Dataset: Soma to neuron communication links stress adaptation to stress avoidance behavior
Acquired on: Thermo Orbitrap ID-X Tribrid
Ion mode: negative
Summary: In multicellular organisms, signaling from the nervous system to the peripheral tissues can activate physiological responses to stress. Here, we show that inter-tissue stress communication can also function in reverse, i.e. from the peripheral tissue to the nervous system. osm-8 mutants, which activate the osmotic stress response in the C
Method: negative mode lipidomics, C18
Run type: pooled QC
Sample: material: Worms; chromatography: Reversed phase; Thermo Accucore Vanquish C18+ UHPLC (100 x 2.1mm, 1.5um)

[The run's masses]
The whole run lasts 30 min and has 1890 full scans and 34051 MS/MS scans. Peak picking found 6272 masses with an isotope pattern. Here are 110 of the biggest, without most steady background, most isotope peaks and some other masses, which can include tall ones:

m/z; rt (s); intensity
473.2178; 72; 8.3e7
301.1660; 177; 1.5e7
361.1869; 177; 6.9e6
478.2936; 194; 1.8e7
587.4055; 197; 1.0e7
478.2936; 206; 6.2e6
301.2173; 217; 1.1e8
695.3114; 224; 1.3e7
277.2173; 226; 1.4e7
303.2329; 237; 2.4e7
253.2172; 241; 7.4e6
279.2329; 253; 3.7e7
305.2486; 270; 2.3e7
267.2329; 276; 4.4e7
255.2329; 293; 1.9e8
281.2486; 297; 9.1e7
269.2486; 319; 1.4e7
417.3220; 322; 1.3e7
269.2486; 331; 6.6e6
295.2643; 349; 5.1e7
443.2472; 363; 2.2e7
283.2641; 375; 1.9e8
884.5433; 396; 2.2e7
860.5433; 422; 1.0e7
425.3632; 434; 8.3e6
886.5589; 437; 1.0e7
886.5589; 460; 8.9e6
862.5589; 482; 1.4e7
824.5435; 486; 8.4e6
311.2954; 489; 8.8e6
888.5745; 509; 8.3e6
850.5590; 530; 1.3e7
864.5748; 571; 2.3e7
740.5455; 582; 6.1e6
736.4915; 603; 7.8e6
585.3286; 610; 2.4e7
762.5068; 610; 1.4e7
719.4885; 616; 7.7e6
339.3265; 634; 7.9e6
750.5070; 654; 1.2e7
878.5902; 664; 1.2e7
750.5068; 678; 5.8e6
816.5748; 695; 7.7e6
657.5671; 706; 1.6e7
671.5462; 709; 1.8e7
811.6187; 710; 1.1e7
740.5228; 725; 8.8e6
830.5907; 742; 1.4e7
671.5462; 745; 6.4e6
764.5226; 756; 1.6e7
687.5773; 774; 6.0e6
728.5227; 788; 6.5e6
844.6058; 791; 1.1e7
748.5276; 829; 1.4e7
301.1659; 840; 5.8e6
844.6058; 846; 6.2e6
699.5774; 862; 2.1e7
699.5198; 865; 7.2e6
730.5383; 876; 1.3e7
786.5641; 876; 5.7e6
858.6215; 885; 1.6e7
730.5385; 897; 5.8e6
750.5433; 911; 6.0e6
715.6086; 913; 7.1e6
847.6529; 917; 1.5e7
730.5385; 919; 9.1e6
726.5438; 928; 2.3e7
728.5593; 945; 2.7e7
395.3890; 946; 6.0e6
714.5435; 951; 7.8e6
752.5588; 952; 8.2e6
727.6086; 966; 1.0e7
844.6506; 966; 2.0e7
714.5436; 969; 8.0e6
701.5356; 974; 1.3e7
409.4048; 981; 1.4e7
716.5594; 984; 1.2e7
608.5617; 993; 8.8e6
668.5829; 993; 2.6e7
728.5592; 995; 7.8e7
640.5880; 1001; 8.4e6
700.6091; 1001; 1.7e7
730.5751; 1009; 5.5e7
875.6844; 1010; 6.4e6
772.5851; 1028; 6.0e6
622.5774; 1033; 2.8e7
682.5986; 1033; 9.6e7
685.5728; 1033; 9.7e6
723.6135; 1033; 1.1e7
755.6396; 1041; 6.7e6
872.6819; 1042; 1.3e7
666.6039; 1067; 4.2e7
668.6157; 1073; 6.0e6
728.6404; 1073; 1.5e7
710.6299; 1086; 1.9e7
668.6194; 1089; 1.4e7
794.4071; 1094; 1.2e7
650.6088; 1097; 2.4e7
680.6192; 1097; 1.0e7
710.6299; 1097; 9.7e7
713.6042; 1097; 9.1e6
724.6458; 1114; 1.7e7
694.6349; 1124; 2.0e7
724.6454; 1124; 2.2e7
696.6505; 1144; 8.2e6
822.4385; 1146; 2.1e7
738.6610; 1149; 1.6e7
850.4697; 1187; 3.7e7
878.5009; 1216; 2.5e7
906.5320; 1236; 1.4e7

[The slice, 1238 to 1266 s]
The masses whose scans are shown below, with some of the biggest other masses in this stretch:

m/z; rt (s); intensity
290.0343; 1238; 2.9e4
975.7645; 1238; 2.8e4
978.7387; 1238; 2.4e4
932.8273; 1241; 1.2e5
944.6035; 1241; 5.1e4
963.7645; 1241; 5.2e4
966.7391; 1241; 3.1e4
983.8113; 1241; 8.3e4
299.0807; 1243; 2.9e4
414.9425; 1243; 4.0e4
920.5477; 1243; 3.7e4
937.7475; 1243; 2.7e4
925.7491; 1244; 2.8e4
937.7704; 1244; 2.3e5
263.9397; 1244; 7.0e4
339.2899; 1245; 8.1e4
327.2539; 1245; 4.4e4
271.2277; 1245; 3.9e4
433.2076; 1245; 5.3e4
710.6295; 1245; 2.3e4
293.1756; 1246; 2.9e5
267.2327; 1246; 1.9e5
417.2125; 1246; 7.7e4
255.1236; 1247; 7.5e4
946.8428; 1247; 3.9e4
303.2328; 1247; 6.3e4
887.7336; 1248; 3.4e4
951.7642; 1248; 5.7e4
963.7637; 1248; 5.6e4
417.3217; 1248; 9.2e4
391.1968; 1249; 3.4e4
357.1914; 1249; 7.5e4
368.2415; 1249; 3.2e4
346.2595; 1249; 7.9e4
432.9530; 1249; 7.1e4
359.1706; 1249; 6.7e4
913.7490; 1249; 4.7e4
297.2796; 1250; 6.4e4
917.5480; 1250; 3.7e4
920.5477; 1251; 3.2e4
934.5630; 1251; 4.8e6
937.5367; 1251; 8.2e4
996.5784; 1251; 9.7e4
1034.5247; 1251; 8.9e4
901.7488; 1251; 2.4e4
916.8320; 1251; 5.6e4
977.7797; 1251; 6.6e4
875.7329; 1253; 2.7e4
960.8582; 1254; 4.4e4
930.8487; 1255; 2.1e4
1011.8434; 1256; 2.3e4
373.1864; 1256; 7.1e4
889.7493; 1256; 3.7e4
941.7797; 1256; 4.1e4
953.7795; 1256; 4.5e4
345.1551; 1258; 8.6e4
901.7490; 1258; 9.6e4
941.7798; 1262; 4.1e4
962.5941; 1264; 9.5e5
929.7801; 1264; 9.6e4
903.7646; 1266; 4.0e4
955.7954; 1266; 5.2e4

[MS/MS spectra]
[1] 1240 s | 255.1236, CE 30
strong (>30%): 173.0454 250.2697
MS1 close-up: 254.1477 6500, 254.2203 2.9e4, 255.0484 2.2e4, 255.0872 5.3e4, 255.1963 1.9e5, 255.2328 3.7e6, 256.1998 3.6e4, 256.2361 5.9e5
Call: Composition C13H19O5-; not identified further. A better scan would help confirm this. The spectrum may be mixed.
Assigned peaks: m/z 173.0454 C7H9O5- (C6H10 lost)

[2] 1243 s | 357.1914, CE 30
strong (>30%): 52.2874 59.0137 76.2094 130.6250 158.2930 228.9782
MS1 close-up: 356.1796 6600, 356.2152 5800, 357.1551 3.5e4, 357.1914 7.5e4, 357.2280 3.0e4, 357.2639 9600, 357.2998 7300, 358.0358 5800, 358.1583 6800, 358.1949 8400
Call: Tentative composition C18H29O7-. A better scan would help confirm this. Much of the strong signal is not assigned to this ion. The spectrum may be mixed.

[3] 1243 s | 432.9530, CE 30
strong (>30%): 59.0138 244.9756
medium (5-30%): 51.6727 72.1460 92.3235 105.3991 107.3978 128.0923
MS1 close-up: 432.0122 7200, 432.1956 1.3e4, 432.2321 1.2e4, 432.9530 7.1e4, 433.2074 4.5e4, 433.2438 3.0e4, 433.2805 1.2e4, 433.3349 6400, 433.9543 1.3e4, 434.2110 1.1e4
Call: Reads as inorganic or metal-containing ion. A better scan would help confirm this. The spectrum may be mixed.

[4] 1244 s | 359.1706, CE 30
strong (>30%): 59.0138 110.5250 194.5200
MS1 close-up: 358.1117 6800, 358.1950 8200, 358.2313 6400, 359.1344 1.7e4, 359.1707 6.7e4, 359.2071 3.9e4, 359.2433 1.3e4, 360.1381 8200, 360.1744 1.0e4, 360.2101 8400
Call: Tentative composition C17H27O8-. A better scan would help confirm this. The spectrum may be mixed.
Assigned peaks: m/z 59.0138 C2H3O2-

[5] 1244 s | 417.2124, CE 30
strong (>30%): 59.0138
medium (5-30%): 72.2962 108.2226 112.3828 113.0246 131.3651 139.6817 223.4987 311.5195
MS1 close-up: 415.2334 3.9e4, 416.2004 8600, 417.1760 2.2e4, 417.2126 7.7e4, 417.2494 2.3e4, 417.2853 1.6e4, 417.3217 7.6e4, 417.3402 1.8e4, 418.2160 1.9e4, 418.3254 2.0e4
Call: Composition C20H33O9-; not identified further. A better scan would help confirm this. The spectrum may be mixed.
Assigned peaks: m/z 113.0246 C5H5O3- | m/z 59.0138 C2H3O2-

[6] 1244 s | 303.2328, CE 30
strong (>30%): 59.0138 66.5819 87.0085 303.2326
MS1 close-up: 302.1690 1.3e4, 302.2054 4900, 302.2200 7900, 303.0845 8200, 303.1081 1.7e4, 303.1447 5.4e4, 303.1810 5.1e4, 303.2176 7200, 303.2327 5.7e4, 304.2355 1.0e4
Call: Composition C20H31O2-; not identified further. A better scan would help confirm this. The spectrum may be mixed.
Assigned peaks: m/z 303.2326 C20H31O2- precursor | m/z 59.0138 C2H3O2-

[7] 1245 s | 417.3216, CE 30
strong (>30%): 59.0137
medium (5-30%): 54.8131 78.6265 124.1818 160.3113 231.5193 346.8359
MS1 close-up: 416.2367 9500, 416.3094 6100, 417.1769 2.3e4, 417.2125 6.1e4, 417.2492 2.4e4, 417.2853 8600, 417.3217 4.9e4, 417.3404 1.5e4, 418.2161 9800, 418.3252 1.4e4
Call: Composition C23H45O6-; not identified further. A better scan would help confirm this. The spectrum may be mixed.
Assigned peaks: m/z 59.0137 C2H3O2-

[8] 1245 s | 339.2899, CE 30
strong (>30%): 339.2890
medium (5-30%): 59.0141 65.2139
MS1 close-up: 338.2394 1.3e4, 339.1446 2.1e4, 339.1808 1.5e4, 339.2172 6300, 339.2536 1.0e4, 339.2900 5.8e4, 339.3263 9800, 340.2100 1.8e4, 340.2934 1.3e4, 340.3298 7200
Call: Composition C21H39O3-; not identified further. A better scan would help confirm this. The spectrum may be mixed.

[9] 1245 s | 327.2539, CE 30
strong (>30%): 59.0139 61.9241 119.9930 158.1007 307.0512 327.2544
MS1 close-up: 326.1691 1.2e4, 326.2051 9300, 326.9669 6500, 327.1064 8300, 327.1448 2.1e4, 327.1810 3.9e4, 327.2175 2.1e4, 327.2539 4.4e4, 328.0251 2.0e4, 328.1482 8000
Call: Tentative composition C19H35O4-. Much of the strong signal is not assigned to this ion. The spectrum may be mixed.

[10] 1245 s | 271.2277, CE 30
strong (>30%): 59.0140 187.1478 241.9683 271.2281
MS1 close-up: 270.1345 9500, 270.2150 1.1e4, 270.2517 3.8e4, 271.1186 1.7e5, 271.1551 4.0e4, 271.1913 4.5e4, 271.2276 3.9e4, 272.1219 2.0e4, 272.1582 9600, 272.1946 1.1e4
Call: Tentative composition C16H31O3-. The spectrum may be mixed.

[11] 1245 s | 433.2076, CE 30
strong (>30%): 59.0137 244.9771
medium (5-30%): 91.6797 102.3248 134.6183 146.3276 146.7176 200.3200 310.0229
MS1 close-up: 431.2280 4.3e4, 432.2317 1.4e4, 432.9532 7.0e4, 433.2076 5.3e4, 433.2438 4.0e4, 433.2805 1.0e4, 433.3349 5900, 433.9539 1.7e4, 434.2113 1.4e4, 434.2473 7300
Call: Tentative composition C20H33O10-. A better scan would help confirm this. Much of the strong signal is not assigned to this ion. The spectrum may be mixed.

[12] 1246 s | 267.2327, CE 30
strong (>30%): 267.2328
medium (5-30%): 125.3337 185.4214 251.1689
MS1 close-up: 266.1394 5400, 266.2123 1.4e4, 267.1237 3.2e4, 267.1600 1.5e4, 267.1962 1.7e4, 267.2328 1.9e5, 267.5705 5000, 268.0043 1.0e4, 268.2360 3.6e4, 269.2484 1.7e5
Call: Tentative composition C17H31O2-. A better scan would help confirm this.

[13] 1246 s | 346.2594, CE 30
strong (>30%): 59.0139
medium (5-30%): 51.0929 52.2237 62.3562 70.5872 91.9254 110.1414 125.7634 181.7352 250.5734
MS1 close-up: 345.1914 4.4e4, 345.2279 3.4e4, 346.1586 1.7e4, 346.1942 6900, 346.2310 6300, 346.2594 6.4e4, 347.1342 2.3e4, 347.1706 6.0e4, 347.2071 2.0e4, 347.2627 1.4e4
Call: Composition C18H36NO5-; not identified further. Much of the strong signal is not assigned to this ion.

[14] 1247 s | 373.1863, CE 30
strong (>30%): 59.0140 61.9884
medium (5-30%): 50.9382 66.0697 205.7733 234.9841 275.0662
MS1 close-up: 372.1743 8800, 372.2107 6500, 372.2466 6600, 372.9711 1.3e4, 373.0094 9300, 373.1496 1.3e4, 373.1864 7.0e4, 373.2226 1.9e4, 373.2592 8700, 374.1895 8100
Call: Tentative composition C18H29O8-. A better scan would help confirm this. Much of the strong signal is not assigned to this ion.

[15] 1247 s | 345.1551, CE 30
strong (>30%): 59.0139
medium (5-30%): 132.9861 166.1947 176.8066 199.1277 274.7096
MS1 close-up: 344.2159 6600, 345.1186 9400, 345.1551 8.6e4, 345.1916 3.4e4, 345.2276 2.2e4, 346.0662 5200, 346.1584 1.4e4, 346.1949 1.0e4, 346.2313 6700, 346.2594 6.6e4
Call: Composition C16H25O8-; not identified further. A better scan would help confirm this. Much of the strong signal is not assigned to this ion.

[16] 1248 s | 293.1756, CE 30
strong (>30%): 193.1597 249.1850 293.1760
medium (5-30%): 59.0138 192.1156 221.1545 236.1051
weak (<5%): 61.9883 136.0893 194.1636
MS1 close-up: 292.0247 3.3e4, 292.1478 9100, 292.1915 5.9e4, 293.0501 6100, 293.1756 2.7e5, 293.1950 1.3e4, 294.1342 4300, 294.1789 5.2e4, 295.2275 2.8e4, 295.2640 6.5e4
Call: C17H25O4-; most likely C17H26O4 as [M-H]-. No structure assigned.
Assigned peaks: m/z 293.1760 C17H25O4- precursor | m/z 249.1850 C16H25O2- (CO2 lost) | m/z 221.1545 C14H21O2- (C3H4O2 lost) | m/z 193.1597 C13H21O- | m/z 192.1156 C12H16O2-• | m/z 59.0138 C2H3O2-

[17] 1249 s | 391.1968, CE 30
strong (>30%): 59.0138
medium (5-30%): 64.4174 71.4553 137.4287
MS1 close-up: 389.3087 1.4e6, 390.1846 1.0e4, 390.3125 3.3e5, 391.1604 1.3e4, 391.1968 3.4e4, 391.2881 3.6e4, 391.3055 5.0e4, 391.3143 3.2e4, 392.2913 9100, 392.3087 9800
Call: Tentative composition C18H31O9-. A better scan would help confirm this. The spectrum may be mixed.
Assigned peaks: m/z 59.0138 C2H3O2-

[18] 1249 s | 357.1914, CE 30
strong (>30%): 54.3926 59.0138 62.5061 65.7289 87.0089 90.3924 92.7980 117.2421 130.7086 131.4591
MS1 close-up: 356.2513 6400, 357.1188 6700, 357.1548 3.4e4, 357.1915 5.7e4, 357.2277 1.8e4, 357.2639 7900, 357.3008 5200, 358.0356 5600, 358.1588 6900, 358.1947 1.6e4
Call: Composition C18H29O7-; not identified further. Much of the strong signal is not assigned to this ion. The spectrum may be mixed.

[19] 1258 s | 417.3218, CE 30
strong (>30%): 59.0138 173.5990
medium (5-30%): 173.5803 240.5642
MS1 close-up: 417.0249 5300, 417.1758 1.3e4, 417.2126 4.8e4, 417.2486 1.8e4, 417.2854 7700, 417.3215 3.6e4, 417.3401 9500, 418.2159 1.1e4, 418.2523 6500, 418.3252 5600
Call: Composition C23H45O6-; not identified further. A better scan would help confirm this. The spectrum may be mixed.
Assigned peaks: m/z 59.0138 C2H3O2-

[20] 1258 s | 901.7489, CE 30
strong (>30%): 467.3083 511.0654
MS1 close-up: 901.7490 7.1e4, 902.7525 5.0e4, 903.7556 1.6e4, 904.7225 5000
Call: Tentative composition C56H101O8-. A better scan would help confirm this. Much of the strong signal is not assigned to this ion.

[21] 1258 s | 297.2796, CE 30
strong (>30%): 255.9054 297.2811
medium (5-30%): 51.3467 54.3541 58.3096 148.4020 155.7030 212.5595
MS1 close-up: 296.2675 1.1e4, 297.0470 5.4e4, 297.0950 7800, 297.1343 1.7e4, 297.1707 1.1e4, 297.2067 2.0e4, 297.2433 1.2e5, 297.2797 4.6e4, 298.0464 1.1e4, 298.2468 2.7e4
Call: Composition C19H37O2-; not identified further. A better scan would help confirm this. The spectrum may be mixed.

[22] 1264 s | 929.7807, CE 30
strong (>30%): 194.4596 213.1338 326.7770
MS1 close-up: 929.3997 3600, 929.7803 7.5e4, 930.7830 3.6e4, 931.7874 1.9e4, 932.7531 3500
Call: Tentative composition C58H105O8-. A better scan would help confirm this. Much of the strong signal is not assigned to this ion.

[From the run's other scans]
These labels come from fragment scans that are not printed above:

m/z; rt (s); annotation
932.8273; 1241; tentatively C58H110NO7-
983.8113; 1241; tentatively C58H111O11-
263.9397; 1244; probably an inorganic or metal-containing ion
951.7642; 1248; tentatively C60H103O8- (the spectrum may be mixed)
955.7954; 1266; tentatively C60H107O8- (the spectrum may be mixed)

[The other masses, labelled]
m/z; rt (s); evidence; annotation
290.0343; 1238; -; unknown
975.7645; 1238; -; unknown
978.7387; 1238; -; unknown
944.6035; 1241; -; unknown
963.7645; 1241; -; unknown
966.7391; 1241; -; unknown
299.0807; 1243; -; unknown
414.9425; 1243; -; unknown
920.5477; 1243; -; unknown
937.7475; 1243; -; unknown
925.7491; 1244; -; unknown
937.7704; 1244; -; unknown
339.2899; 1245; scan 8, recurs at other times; probably C21H39O3- (the spectrum may be mixed) (perhaps background, or a peak's tail)
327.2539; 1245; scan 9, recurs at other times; tentatively C19H35O4- (the spectrum may be mixed) (perhaps background, or a peak's tail)
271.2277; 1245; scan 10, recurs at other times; tentatively C16H31O3- (the spectrum may be mixed) (perhaps background, or a peak's tail)
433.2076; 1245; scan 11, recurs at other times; tentatively C20H33O10- (the spectrum may be mixed) (perhaps background, or a peak's tail)
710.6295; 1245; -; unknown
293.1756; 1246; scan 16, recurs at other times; probably C17H26O4 [M-H]- (perhaps background, or a peak's tail)
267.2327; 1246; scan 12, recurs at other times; tentatively C17H31O2- (perhaps background, or a peak's tail)
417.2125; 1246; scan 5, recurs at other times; probably C20H33O9- (the spectrum may be mixed) (perhaps background, or a peak's tail)
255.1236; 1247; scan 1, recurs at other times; probably C13H19O5- (the spectrum may be mixed) (perhaps background, or a peak's tail)
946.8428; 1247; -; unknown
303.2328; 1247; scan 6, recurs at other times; probably C20H31O2- (the spectrum may be mixed) (perhaps background, or a peak's tail)
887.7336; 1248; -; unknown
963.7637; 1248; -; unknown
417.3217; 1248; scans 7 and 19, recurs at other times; probably C23H45O6- (the spectrum may be mixed) (perhaps background, or a peak's tail)
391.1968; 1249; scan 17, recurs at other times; tentatively C18H31O9- (the spectrum may be mixed) (perhaps background, or a peak's tail)
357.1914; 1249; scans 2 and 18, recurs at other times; tentatively C18H29O7- (the spectrum may be mixed) (perhaps background, or a peak's tail)
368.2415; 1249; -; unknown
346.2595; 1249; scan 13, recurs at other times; probably C18H36NO5- (the spectrum may be mixed) (perhaps background, or a peak's tail)
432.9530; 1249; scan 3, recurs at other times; probably an inorganic or metal-containing ion (perhaps background, or a peak's tail)
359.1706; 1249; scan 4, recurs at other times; tentatively C17H27O8- (the spectrum may be mixed) (perhaps background, or a peak's tail)
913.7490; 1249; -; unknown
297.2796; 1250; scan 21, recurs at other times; probably C19H37O2- (the spectrum may be mixed) (perhaps background, or a peak's tail)
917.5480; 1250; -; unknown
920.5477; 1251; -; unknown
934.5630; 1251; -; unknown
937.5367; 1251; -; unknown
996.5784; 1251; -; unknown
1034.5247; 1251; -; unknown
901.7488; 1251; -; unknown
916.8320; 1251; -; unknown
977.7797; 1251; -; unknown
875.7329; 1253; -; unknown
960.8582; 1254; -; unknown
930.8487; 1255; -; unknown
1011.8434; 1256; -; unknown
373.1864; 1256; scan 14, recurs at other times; tentatively C18H29O8- (the spectrum may be mixed) (perhaps background, or a peak's tail)
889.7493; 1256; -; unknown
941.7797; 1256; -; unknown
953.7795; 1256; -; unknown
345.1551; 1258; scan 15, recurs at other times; probably C16H25O8- (the spectrum may be mixed) (perhaps background, or a peak's tail)
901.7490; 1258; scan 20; tentatively C56H101O8- (the spectrum may be mixed)
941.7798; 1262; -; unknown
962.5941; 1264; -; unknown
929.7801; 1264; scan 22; tentatively C58H105O8- (the spectrum may be mixed)
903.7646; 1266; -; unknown